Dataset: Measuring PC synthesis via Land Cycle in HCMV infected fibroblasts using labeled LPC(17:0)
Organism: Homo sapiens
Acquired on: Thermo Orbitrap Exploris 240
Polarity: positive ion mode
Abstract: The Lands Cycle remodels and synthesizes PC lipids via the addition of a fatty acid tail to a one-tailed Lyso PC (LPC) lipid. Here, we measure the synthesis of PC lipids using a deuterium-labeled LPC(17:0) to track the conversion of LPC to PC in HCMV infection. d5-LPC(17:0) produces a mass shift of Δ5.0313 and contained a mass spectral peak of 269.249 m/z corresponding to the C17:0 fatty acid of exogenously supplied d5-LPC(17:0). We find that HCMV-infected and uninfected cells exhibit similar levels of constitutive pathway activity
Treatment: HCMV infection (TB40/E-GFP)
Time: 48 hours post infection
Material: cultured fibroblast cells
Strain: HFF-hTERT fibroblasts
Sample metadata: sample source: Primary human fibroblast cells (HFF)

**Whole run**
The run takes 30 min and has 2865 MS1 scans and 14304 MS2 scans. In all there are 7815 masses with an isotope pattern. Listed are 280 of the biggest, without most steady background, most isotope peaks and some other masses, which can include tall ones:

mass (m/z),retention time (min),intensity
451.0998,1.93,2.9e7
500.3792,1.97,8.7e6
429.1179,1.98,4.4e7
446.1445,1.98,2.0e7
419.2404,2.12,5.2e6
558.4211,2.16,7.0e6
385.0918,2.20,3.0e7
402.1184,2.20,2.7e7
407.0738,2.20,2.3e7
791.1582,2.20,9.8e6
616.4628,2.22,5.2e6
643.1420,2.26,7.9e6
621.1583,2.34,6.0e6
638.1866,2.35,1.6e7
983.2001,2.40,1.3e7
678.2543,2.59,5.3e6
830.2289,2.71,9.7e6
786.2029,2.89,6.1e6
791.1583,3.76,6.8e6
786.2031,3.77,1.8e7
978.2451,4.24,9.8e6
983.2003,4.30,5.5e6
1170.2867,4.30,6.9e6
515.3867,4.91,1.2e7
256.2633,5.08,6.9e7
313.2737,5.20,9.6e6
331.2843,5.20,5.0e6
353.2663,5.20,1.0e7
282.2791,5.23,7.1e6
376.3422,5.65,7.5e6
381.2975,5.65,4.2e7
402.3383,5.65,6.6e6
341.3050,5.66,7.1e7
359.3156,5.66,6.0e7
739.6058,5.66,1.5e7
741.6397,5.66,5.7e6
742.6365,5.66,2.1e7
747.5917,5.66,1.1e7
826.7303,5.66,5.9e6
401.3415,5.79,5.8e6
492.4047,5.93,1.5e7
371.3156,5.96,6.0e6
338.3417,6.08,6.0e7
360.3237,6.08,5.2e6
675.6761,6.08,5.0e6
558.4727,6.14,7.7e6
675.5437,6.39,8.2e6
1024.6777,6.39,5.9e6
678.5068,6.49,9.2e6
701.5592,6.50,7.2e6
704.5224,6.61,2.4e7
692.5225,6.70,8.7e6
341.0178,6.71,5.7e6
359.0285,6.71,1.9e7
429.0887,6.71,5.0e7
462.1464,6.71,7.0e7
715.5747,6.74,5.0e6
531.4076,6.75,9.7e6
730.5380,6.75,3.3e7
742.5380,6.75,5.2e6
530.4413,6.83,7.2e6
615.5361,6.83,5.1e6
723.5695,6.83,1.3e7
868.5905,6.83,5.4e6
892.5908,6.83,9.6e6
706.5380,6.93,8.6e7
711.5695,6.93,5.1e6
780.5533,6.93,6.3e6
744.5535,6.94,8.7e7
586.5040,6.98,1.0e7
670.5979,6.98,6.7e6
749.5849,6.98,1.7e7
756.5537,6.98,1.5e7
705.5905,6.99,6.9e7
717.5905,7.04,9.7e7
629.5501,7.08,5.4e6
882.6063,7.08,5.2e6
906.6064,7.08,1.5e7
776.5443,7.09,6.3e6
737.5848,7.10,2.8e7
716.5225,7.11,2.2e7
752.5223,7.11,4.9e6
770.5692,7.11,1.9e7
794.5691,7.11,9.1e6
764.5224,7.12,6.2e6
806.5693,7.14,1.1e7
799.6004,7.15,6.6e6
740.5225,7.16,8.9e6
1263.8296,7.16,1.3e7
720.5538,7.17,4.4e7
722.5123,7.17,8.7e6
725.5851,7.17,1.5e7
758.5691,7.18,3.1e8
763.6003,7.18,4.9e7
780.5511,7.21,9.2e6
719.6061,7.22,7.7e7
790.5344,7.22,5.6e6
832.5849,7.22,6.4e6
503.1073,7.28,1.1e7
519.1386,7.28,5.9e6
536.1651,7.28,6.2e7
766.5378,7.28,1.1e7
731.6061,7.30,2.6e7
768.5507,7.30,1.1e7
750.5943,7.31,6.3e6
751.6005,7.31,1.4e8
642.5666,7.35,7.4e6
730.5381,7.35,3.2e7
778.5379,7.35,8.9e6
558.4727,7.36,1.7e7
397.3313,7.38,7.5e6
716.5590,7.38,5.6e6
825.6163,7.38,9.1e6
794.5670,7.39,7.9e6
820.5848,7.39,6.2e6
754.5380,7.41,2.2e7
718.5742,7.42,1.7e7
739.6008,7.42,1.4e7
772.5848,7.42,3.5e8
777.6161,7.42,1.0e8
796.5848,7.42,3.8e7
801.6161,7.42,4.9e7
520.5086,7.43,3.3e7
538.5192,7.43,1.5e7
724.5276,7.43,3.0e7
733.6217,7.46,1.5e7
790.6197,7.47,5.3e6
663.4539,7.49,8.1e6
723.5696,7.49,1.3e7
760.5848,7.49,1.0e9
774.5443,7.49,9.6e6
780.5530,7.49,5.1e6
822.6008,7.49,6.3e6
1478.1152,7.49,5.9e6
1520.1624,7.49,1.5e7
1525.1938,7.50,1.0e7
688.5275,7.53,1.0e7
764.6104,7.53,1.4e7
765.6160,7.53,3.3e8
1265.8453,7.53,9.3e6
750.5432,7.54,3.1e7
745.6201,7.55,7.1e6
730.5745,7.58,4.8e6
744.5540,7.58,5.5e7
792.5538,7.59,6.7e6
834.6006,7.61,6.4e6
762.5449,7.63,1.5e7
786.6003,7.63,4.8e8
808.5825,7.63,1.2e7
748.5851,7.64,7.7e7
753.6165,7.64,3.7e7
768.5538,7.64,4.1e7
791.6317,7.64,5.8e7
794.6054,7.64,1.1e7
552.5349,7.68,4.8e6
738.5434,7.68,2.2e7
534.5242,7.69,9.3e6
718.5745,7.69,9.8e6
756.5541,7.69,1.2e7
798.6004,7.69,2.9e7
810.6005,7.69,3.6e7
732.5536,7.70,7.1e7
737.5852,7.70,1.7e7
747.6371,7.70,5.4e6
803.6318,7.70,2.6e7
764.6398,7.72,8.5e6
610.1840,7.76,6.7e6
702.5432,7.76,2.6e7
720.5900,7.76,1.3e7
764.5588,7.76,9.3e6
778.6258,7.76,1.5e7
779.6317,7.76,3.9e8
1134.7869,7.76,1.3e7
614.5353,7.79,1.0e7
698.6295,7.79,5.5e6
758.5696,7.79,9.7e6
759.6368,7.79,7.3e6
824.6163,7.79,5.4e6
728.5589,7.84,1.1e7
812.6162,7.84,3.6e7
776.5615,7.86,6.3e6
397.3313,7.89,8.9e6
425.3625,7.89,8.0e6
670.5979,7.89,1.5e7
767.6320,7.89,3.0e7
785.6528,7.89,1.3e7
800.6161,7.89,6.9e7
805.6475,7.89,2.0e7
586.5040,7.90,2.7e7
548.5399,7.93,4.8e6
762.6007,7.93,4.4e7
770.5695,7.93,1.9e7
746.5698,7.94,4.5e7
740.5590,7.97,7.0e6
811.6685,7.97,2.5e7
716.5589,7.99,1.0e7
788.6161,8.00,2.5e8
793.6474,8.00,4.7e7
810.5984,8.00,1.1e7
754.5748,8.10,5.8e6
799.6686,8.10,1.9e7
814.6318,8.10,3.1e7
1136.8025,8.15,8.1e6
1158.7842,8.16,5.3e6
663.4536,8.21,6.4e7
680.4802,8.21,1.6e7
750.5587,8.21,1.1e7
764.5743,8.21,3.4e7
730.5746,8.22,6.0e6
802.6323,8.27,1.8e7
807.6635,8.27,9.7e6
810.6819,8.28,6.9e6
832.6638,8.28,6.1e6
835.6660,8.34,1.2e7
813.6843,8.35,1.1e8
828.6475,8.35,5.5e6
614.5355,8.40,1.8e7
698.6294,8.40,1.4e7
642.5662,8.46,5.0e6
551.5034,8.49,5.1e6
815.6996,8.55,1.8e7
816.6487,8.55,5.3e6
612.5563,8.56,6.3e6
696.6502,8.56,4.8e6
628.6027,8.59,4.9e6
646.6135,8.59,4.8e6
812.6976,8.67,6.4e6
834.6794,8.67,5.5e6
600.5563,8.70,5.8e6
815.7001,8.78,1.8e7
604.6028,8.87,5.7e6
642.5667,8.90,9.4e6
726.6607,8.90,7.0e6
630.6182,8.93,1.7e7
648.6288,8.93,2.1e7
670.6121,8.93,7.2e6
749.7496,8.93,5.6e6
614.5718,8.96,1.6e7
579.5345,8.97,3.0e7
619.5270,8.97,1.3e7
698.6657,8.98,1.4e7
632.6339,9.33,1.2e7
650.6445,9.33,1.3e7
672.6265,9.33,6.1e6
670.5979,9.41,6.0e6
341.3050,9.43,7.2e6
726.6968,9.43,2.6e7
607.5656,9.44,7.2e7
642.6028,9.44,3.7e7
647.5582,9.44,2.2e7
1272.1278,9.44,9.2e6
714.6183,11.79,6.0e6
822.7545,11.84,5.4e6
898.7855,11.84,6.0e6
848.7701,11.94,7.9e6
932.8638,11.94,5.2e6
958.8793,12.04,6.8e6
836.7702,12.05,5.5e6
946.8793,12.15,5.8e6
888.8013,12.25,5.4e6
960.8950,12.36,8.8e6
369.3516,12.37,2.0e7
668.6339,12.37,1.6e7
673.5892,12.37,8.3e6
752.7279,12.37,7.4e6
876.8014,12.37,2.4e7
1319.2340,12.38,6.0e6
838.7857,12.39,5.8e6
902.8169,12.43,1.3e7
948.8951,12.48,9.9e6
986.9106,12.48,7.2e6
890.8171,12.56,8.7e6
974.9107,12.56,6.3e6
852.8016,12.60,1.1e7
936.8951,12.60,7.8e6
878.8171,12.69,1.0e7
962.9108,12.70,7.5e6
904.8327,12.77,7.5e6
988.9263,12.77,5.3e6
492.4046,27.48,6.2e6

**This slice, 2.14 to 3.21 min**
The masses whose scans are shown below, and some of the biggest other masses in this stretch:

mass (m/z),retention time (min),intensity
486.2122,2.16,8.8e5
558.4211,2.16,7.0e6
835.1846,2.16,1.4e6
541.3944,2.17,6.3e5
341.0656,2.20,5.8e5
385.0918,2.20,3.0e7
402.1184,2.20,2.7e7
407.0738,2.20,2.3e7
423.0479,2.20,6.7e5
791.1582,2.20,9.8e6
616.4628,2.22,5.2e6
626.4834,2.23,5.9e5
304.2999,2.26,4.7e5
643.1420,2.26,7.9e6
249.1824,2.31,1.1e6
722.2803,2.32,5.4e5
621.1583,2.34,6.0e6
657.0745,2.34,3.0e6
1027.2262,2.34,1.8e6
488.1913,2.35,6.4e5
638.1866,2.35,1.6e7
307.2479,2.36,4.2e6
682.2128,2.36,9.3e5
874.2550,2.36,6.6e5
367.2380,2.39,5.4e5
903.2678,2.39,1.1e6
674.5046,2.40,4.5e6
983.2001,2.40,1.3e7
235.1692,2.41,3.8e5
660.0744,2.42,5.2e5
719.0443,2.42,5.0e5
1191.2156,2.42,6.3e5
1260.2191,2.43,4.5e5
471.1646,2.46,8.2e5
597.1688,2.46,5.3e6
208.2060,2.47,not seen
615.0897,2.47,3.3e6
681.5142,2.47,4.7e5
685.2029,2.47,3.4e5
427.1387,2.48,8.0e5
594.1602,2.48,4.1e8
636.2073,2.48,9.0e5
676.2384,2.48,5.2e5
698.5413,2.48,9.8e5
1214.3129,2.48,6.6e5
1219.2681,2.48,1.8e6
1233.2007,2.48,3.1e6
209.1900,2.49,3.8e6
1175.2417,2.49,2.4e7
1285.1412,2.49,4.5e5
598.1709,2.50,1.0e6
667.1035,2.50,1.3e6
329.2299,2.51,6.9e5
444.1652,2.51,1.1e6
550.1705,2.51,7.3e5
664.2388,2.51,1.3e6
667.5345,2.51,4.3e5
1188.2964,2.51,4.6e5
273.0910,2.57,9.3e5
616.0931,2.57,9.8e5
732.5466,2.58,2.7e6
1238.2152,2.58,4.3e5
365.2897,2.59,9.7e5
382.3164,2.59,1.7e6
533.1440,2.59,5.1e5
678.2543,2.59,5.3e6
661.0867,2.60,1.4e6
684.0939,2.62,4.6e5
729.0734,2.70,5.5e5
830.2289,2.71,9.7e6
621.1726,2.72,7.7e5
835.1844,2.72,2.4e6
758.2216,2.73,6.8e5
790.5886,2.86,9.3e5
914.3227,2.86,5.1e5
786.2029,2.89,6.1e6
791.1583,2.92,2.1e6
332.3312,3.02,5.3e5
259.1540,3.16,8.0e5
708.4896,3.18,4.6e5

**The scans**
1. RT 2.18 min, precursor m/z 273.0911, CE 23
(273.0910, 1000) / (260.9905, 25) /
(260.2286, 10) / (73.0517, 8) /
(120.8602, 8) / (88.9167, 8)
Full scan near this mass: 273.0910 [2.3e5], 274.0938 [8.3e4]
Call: Best ion formula, uncertain: C19H13O2+. This scan alone may not settle the call.

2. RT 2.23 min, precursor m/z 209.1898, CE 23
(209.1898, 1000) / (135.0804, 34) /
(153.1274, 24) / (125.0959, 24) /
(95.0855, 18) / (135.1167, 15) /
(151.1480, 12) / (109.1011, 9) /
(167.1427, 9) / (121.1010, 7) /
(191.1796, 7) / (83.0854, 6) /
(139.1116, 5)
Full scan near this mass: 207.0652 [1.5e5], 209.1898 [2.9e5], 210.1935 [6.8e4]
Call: The ion is C14H25O+.
Fragment ions:
83.0854 C6H11+ (loss of C8H14O)
95.0855 C7H11+ (loss of C7H14O)
109.1011 C8H13+ (loss of C6H12O)
121.1010 C9H13+ (loss of C5H12O)
125.0959 C8H13O+ (loss of C6H12)
135.1167 C10H15+ (loss of C4H10O)
139.1116 C9H15O+ (loss of C5H10)
151.1480 C11H19+ (loss of C3H6O)
153.1274 C10H17O+ (loss of C4H8)
167.1427 C11H19O+ (loss of C3H6)
191.1796 C14H23+ (loss of H2O)
209.1898 C14H25O+ (precursor)

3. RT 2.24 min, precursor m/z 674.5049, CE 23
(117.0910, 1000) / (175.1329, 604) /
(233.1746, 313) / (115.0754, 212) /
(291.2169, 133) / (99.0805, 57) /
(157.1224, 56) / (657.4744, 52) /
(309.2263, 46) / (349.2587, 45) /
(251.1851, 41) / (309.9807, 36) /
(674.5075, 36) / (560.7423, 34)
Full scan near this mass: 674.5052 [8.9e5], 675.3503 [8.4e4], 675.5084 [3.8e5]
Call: Tentatively PPG (11), CC(O)COC(C)COC(C)COC(C)COC(C)COC(C)COC(C)COC(C)COC(C)COC(C)COC(C)CO (C33H68O12, [M+NH4]+).
Fragment ions:
99.0805 C6H11O+
115.0754 C6H11O2+
117.0910 C6H13O2+
157.1224 C9H17O2+
175.1329 C9H19O3+
233.1746 C12H25O4+
251.1851 C12H27O5+
291.2169 C15H31O5+
309.2263 C15H33O6+
349.2587 C18H37O6+
674.5075 C33H72NO12+ (precursor)
Candidates for C33H68O12 [M+NH4]+, with the chance of each:
0.70 PPG (11), CC(O)COC(C)COC(C)COC(C)COC(C)COC(C)COC(C)COC(C)COC(C)COC(C)COC(C)CO
0.30 none of these

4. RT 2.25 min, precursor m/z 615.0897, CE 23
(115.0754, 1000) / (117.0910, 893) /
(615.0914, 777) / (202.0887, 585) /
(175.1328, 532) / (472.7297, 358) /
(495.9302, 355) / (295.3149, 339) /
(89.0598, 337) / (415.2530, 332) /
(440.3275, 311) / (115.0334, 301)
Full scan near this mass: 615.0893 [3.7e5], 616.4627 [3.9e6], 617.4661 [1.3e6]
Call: Best ion formula, uncertain: C30H24KO12+. Another ion of the same compound would help confirm this.

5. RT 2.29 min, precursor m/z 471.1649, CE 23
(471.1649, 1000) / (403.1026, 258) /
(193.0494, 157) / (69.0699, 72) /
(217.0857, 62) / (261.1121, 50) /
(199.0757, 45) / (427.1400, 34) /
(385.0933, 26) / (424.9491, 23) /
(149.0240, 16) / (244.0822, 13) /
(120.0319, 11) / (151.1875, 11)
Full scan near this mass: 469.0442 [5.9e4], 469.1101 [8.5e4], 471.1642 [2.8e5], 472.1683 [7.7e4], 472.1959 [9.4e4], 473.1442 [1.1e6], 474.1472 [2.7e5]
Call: Best ion formula, uncertain: C25H27O9+.
Fragment ions:
69.0699 C5H9+
149.0240 C8H5O3+
193.0494 C10H9O4+
199.0757 C13H11O2+
217.0857 C13H13O3+
261.1121 C15H17O4+
403.1026 C20H19O9+ (loss of C5H8)
471.1649 C25H27O9+ (precursor)
Candidates for C25H26O9 [M+H]+, with the chance of each:
0.09 O=C1OCCCCCOC(=O)c2ccc(cc2)C(=O)OCCOCCOC(=O)c2ccc1cc2 (in silico)
0.03 CC1(C)COC(=O)c2ccc(cc2)C(=O)OCCOCCOC(=O)c2ccc(cc2)C(=O)OC1 (in silico)
0.88 none of these

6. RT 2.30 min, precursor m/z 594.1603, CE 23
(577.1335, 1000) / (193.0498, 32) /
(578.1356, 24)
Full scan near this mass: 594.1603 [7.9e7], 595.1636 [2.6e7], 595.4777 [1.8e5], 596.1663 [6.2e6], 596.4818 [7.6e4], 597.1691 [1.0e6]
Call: Elutes with scan 4, and the two masses fit one molecule, C30H24O12, as [M+K]+ there and [M+NH4]+ here. So this ion is probably C30H28NO12+.
Fragment ions:
577.1335 C30H25O12+ (loss of NH3)

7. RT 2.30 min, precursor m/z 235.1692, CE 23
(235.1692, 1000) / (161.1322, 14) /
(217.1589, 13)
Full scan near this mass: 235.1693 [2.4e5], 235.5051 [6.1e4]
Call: The ion is C15H23O2+. This scan alone may not settle the call.
Fragment ions:
161.1322 C12H17+ (loss of C3H6O2)
217.1589 C15H21O+ (loss of H2O)
235.1692 C15H23O2+ (precursor)
Candidates for C15H24O3 [M+H-H2O]+, with the chance of each:
0.24 Colartin, CC1C(=O)OC2C1CCC1(C)CCCC(C)(O)C21
0.76 none of these

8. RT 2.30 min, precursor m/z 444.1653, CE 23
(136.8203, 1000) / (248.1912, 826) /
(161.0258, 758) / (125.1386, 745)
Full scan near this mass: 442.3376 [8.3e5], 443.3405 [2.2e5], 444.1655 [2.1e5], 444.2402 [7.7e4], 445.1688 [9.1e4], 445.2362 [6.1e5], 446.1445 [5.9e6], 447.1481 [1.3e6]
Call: Best ion formula, uncertain: C23H26NO8+.

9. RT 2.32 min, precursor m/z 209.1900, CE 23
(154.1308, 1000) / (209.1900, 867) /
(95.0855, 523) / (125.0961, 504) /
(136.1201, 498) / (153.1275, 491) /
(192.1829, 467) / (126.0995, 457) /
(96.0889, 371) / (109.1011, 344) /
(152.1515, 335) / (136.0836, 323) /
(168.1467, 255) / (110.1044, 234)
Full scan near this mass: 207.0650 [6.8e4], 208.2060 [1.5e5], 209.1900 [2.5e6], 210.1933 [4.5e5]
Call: Best ion formula, uncertain: C14H25O+. Much of the strong signal is not assigned to this ion.

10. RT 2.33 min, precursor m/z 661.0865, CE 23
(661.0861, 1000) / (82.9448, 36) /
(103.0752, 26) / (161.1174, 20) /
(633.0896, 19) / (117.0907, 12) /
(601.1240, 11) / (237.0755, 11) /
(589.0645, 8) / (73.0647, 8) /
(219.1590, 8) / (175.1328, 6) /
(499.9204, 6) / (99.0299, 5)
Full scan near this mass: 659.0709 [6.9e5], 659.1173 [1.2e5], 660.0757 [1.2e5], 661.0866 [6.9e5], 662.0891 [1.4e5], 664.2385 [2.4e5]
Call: No confident match or formula.

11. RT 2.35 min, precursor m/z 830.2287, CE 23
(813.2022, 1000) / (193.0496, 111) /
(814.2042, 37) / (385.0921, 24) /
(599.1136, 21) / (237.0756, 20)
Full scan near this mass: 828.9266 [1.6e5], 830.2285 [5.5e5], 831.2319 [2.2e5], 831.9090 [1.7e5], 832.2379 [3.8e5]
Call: Tentatively O=C1OCCOCCOC(=O)c2ccc(cc2)C(=O)OCCOC(=O)c2ccc(cc2)C(=O)OCCOC(=O)c2ccc(cc2)C(=O)OCCOC(=O)c2ccc1cc2 (C42H36O17, [M+NH4]+).
Fragment ions:
193.0496 C10H9O4+
813.2022 C42H37O17+ (loss of NH3)
Candidates for C42H36O17 [M+NH4]+, with the chance of each:
0.54 O=C1OCCOCCOC(=O)c2ccc(cc2)C(=O)OCCOC(=O)c2ccc(cc2)C(=O)OCCOC(=O)c2ccc(cc2)C(=O)OCCOC(=O)c2ccc1cc2
0.46 none of these

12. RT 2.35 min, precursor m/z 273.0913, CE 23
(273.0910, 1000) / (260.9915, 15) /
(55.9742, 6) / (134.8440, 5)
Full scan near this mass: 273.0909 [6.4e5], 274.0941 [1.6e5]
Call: Best ion formula, uncertain: C19H13O2+. This scan alone may not settle the call.

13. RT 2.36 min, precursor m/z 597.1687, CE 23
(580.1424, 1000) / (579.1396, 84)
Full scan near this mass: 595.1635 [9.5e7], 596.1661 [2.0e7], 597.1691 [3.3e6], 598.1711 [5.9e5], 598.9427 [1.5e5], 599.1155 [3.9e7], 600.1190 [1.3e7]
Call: Precursor loses NH3 to 580.1424. Candidate ion formulas, none certain: C27H30N2NaO12+, score 0.32; C33H29N2O7S+, score 0.25.

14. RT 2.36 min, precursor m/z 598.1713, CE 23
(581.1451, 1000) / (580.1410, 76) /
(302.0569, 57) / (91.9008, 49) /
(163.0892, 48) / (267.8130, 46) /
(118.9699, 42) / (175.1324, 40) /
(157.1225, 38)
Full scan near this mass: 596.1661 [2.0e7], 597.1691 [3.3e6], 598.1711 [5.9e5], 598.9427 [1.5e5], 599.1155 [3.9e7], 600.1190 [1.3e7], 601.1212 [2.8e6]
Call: Precursor loses NH3 to 581.1451. Candidate ion formulas, none certain: C33H28NO10+, score 0.68.

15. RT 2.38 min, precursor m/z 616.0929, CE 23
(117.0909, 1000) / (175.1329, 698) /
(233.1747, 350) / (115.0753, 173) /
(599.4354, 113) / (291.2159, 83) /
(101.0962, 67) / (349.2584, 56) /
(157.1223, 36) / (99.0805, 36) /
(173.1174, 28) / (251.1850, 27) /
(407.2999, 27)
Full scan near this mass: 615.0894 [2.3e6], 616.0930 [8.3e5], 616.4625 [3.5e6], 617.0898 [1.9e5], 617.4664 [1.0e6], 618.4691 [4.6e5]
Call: No confident match or formula. The spectrum may be mixed.

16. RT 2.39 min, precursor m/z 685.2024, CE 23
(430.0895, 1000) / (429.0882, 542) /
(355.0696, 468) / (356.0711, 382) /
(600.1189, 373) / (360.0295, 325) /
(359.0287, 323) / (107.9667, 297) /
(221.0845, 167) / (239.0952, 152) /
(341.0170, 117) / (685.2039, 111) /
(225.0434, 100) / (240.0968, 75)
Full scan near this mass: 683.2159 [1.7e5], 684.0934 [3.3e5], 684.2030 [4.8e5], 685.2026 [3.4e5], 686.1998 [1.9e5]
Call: Reads as siloxane background ion.

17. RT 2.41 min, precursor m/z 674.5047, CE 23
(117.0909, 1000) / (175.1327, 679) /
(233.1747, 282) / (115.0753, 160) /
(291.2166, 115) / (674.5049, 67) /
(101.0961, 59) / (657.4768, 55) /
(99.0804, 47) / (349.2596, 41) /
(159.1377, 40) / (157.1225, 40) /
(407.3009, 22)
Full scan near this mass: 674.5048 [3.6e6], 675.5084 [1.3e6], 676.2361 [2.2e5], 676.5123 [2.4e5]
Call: [M+NH4]+ of C33H68O12, probably PPG (11), CC(O)COC(C)COC(C)COC(C)COC(C)COC(C)COC(C)COC(C)COC(C)COC(C)COC(C)CO. Likely class: Organooxygen compounds.
Fragment ions:
99.0804 C6H11O+
101.0961 C6H13O+
115.0753 C6H11O2+
117.0909 C6H13O2+
175.1327 C9H19O3+
233.1747 C12H25O4+
291.2166 C15H31O5+
657.4768 C33H69O12+ (loss of NH3)
674.5049 C33H72NO12+ (precursor)
Candidates for C33H68O12 [M+NH4]+, with the chance of each:
0.71 PPG (11), CC(O)COC(C)COC(C)COC(C)COC(C)COC(C)COC(C)COC(C)COC(C)COC(C)COC(C)CO
0.29 none of these

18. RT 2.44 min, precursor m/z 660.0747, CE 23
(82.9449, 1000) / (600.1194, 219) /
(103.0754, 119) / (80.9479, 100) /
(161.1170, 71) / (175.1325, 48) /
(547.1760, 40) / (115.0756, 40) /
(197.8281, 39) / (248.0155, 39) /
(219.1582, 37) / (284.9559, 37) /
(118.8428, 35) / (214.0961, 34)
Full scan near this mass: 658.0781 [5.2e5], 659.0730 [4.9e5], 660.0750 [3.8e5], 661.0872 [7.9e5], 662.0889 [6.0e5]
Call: Unknown.

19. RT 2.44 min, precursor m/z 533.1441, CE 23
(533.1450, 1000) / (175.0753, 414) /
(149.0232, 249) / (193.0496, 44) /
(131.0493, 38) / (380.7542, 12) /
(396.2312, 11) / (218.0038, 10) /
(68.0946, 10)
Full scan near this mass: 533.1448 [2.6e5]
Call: Candidate ion formulas, none certain: C29H25O10+, score 0.83. If right, neutral C29H24O10, [M+H]+. Assuming C29H25O10+: assigned product ions: 193.0496 C10H9O4+, 175.0753 C11H11O2+, 149.0232 C8H5O3+, 131.0493 C9H7O+.

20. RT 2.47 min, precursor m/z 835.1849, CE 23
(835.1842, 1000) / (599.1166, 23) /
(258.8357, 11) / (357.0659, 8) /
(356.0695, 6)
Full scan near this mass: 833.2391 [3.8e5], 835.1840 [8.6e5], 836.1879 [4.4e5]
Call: Elutes with scan 11, and together they fit one molecule, C42H36O17, as [M+NH4]+ there and [M+Na]+ here. The ion is then C42H36NaO17+.
Fragment ions:
357.0659 C11H17O13+
835.1842 C42H36NaO17+ (precursor)

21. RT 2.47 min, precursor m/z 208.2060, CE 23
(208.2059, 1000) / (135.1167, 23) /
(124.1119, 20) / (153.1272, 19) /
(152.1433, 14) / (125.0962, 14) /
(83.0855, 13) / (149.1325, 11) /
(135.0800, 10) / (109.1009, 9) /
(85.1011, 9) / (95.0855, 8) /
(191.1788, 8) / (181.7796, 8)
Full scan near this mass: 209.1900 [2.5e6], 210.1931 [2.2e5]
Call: C14H26N+; most likely C14H25N as [M+H]+. No structure assigned.
Fragment ions:
83.0855 C6H11+ (loss of C8H15N)
85.1011 C6H13+ (loss of C8H13N)
95.0855 C7H11+ (loss of C7H15N)
109.1009 C8H13+ (loss of C6H13N)
124.1119 C8H14N+ (loss of C6H12)
135.1167 C10H15+ (loss of C4H11N)
149.1325 C11H17+ (loss of C3H9N)
152.1433 C10H18N+ (loss of C4H8)
191.1788 C14H23+ (loss of NH3)
208.2059 C14H26N+ (precursor)
Candidates for C14H25N [M+H]+, with the chance of each:
0.10 tetradec-7-enenitrile, CCCCCCC=CCCCCCC#N
0.90 none of these

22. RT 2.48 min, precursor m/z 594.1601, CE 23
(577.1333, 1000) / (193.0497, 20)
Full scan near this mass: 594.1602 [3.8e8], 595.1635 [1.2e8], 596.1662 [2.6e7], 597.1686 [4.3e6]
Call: This mass peaks at the same time as that of scan 4, and together they fit one molecule, C30H24O12, as [M+K]+ there and [M+NH4]+ here. That would make the ion C30H28NO12+.
Fragment ions:
577.1333 C30H25O12+ (loss of NH3)

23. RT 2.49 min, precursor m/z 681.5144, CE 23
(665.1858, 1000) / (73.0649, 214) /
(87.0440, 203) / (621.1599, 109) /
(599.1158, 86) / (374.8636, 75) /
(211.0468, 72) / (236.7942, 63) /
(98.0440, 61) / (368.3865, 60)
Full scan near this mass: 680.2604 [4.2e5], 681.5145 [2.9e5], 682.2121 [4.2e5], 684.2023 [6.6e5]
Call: Not annotated. The spectrum may be mixed.

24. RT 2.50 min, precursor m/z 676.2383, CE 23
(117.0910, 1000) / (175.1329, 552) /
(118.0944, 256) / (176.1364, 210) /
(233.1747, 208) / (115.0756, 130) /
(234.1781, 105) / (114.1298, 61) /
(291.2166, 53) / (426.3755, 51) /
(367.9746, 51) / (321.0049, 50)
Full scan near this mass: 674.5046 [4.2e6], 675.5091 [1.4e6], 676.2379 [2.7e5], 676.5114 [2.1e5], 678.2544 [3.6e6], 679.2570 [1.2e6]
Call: No annotation.

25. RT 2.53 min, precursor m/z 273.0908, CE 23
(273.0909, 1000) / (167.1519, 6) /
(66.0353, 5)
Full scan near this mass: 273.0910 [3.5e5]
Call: Best ion formula, uncertain: C19H13O2+. This scan alone may not settle the call.

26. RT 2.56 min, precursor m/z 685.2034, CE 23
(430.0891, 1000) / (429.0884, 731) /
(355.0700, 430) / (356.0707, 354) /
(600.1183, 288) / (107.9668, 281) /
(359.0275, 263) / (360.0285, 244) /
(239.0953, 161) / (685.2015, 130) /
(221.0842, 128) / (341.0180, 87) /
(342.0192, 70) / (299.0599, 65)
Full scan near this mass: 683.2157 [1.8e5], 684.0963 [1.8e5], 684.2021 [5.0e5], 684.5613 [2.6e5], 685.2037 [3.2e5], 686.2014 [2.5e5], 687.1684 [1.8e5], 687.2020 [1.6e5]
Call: Reads as siloxane background ion.

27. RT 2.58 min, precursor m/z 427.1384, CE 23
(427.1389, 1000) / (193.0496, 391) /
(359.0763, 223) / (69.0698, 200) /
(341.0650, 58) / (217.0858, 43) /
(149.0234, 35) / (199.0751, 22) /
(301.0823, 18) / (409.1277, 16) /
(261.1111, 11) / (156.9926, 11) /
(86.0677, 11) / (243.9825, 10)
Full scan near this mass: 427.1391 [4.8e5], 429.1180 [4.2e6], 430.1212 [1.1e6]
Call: Best ion formula, uncertain: C23H23O8+.
Fragment ions:
69.0698 C5H9+
149.0234 C8H5O3+
193.0496 C10H9O4+
199.0751 C13H11O2+
217.0858 C13H13O3+
341.0650 C18H13O7+ (loss of C5H10O)
359.0763 C18H15O8+ (loss of C5H8)
409.1277 C23H21O7+ (loss of H2O)
427.1389 C23H23O8+ (precursor)

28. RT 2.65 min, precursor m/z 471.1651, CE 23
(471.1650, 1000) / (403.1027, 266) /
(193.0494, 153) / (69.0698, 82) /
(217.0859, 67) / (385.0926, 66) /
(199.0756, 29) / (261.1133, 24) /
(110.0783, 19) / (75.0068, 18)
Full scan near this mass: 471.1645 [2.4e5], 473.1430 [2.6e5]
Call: Formula only (level 4): C25H26O9, [M+H]+.
Fragment ions:
69.0698 C5H9+
75.0068 C2H3O3+
193.0494 C10H9O4+
199.0756 C13H11O2+
217.0859 C13H13O3+
385.0926 C20H17O8+ (loss of C5H10O)
403.1027 C20H19O9+ (loss of C5H8)
471.1650 C25H27O9+ (precursor)

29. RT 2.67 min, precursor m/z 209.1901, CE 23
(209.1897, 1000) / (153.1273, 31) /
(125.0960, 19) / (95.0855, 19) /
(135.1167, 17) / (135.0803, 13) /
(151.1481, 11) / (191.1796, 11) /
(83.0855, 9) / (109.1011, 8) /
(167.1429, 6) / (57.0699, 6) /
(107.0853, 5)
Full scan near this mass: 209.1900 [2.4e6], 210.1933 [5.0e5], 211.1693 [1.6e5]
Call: The ion is C14H25O+.
Fragment ions:
57.0699 C4H9+ (loss of C10H16O)
83.0855 C6H11+ (loss of C8H14O)
95.0855 C7H11+ (loss of C7H14O)
107.0853 C8H11+ (loss of C6H14O)
109.1011 C8H13+ (loss of C6H12O)
125.0960 C8H13O+ (loss of C6H12)
135.1167 C10H15+ (loss of C4H10O)
151.1481 C11H19+ (loss of C3H6O)
153.1273 C10H17O+ (loss of C4H8)
167.1429 C11H19O+ (loss of C3H6)
191.1796 C14H23+ (loss of H2O)
209.1897 C14H25O+ (precursor)

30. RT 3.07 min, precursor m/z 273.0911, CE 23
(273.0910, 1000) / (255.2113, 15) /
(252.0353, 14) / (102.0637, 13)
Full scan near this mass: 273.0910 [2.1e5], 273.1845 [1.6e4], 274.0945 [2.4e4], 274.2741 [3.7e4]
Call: Best ion formula, uncertain: C19H13O2+. This scan alone may not settle the call.

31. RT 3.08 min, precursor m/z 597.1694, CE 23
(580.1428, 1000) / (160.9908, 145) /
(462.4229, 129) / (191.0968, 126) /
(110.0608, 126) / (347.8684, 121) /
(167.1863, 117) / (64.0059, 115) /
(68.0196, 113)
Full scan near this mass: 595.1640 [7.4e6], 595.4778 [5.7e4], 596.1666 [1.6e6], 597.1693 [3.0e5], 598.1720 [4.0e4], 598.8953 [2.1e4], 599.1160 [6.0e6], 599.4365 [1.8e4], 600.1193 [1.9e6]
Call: Precursor loses NH3 to 580.1428.

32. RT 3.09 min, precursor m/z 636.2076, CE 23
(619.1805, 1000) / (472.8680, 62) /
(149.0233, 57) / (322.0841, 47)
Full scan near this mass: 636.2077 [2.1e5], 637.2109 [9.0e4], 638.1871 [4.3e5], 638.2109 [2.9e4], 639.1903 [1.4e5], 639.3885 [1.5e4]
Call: Best ion formula, uncertain: C33H34NO12+.
Fragment ions:
149.0233 C8H5O3+
619.1805 C33H31O12+ (loss of NH3)

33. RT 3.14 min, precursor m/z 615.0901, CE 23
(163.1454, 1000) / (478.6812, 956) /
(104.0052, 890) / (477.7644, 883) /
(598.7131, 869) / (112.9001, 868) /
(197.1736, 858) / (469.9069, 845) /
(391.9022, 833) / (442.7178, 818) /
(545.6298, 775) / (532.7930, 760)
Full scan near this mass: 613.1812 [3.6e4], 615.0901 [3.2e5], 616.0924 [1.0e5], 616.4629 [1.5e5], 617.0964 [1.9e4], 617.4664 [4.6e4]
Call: Best ion formula, uncertain: C30H24KO12+. Another ion of the same compound would help confirm this. Much of the strong signal is not assigned to this ion.

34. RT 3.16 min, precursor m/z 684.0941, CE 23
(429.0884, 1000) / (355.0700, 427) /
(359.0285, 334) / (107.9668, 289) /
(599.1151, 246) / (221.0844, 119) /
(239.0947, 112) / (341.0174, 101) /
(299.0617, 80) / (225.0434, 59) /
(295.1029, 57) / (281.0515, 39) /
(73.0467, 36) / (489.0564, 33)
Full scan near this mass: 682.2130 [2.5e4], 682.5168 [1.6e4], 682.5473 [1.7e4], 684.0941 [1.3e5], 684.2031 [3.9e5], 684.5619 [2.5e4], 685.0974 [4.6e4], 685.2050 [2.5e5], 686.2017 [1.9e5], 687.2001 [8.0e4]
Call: Reads as siloxane background ion. The spectrum may be mixed.

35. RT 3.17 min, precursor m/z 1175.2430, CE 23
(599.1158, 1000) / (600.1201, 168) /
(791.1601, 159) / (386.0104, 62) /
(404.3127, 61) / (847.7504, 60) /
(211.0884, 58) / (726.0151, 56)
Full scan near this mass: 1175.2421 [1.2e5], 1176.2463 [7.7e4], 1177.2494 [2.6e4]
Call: This mass peaks at the same time as that of scan 4, and together they fit one molecule, C30H24O12, as [M+K]+ there and [2M+Na]+ here. The ion is then C60H48NaO24+.

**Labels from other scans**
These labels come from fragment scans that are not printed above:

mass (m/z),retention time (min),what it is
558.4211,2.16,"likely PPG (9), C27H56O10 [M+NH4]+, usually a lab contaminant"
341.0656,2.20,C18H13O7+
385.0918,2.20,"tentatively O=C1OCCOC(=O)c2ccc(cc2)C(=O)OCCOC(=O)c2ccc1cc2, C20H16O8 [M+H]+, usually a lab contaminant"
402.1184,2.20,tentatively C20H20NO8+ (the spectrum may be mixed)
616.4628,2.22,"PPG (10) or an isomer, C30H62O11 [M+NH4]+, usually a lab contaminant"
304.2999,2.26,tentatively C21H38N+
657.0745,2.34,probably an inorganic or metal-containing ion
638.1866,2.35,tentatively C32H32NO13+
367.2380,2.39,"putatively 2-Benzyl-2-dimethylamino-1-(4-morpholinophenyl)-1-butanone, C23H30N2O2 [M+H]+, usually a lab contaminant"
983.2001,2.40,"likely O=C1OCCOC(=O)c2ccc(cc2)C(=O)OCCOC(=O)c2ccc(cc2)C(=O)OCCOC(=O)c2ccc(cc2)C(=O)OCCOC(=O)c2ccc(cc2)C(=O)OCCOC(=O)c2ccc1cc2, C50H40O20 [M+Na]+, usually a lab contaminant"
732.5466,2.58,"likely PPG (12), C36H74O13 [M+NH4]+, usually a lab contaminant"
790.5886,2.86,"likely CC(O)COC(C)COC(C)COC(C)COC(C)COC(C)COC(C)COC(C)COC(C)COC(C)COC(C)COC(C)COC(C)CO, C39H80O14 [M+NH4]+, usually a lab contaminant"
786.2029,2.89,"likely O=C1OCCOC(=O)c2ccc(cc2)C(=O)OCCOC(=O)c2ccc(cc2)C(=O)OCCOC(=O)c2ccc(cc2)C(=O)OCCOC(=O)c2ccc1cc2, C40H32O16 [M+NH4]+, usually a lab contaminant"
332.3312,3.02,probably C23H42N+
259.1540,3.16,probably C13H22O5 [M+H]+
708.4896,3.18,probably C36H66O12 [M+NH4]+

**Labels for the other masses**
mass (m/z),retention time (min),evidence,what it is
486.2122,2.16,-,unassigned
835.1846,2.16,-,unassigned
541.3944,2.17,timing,"probably [M+H]+ of the molecule that gives 558.4211 (likely PPG (9)), usually a lab contaminant"
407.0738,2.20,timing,"probably [M+Na]+ of the molecule that gives 385.0918 (C20H16O8), usually a lab contaminant"
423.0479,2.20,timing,"probably [M+K]+ of the molecule that gives 385.0918 (C20H16O8), usually a lab contaminant"
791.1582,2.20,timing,"probably [2M+Na]+ of the molecule that gives 385.0918 (C20H16O8), usually a lab contaminant"
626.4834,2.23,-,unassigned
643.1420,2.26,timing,probably [M+Na]+ of the molecule that gives 638.1866 (tentatively C32H28O13)
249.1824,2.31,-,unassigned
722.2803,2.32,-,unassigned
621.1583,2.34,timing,probably [M+H]+ of the molecule that gives 638.1866 (tentatively C32H28O13)
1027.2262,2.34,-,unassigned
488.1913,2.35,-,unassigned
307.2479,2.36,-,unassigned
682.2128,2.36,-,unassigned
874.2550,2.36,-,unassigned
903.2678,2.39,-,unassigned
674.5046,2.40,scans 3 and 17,"likely PPG (11), C33H68O12 [M+NH4]+, usually a lab contaminant"
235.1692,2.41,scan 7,probably C15H23O2+
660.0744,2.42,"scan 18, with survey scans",probably an isotope peak of 657.0745
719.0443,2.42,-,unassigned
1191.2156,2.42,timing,probably [2M+K]+ of the molecule that gives 594.1602 (tentatively C30H24O12)
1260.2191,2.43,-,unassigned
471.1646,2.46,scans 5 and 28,probably C25H26O9 [M+H]+
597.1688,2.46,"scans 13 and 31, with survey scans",probably an isotope peak of 594.1602
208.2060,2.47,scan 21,"probably C14H25N [M+H]+ (not in the survey scan, so doubtful)"
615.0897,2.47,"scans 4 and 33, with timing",probably [M+K]+ of the molecule that gives 594.1602 (tentatively C30H24O12)
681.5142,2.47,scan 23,unassigned
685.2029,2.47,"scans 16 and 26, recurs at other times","probably a siloxane background ion (perhaps background, or a peak's tail)"
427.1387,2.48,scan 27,tentatively C23H23O8+
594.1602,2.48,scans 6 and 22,"tentatively C30H28NO12+, which with 615.0897, 1175.2417 and 1191.2156 fits [M+NH4]+ of C30H24O12"
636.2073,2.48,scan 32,tentatively C33H34NO12+
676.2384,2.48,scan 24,unassigned
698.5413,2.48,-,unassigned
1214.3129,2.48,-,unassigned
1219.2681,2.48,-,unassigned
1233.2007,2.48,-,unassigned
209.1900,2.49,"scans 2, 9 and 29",C14H25O+
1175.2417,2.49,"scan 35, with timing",probably [2M+Na]+ of the molecule that gives 594.1602 (tentatively C30H24O12)
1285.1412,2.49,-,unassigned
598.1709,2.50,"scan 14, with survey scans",probably an isotope peak of 594.1602
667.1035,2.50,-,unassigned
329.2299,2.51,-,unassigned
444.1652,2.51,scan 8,tentatively C23H26NO8+
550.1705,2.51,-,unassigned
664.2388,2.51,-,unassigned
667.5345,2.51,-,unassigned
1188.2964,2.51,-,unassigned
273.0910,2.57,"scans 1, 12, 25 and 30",tentatively C19H13O2+
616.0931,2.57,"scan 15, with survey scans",probably an isotope peak of 615.0897
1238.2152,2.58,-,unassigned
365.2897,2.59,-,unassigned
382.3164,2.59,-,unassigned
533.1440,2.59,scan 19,unassigned
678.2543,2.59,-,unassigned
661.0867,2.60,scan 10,unassigned
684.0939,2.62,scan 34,probably a siloxane background ion
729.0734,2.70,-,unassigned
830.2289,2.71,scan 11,"tentatively O=C1OCCOCCOC(=O)c2ccc(cc2)C(=O)OCCOC(=O)c2ccc(cc2)C(=O)OCCOC(=O)c2ccc(cc2)C(=O)OCCOC(=O)c2ccc1cc2, C42H36O17 [M+NH4]+, usually a lab contaminant"
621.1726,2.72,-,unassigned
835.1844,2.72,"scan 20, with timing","probably [M+Na]+ of the molecule that gives 830.2289 (C42H36O17), usually a lab contaminant"
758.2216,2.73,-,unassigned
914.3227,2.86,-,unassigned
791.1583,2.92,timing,"probably [M+Na]+ of the molecule that gives 786.2029 (C40H32O16), usually a lab contaminant"

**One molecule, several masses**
- At 2.16 min, 2 masses probably come from one molecule, likely PPG (9) (C27H56O10), usually a lab contaminant: 558.4211 [M+NH4]+ and 541.3944 [M+H]+.
- At 2.20 min, 4 masses probably come from one molecule, tentatively O=C1OCCOC(=O)c2ccc(cc2)C(=O)OCCOC(=O)c2ccc1cc2 (C20H16O8), usually a lab contaminant: 385.0918 [M+H]+, 407.0738 [M+Na]+, 423.0479 [M+K]+ and 791.1582 [2M+Na]+.
- At 2.35 min, 3 masses probably come from one molecule, C32H28O13: 638.1866 [M+NH4]+, 621.1583 [M+H]+ and 643.1420 [M+Na]+.
- At 2.48 min, 4 masses probably come from one molecule, C30H24O12: 594.1602 [M+NH4]+, 615.0897 [M+K]+, 1175.2417 [2M+Na]+ and 1191.2156 [2M+K]+.
- At 2.71 min, 2 masses probably come from one molecule, tentatively O=C1OCCOCCOC(=O)c2ccc(cc2)C(=O)OCCOC(=O)c2ccc(cc2)C(=O)OCCOC(=O)c2ccc(cc2)C(=O)OCCOC(=O)c2ccc1cc2 (C42H36O17), usually a lab contaminant: 830.2289 [M+NH4]+ and 835.1844 [M+Na]+.
- At 2.89 min, 2 masses probably come from one molecule, likely O=C1OCCOC(=O)c2ccc(cc2)C(=O)OCCOC(=O)c2ccc(cc2)C(=O)OCCOC(=O)c2ccc(cc2)C(=O)OCCOC(=O)c2ccc1cc2 (C40H32O16), usually a lab contaminant: 786.2029 [M+NH4]+ and 791.1583 [M+Na]+.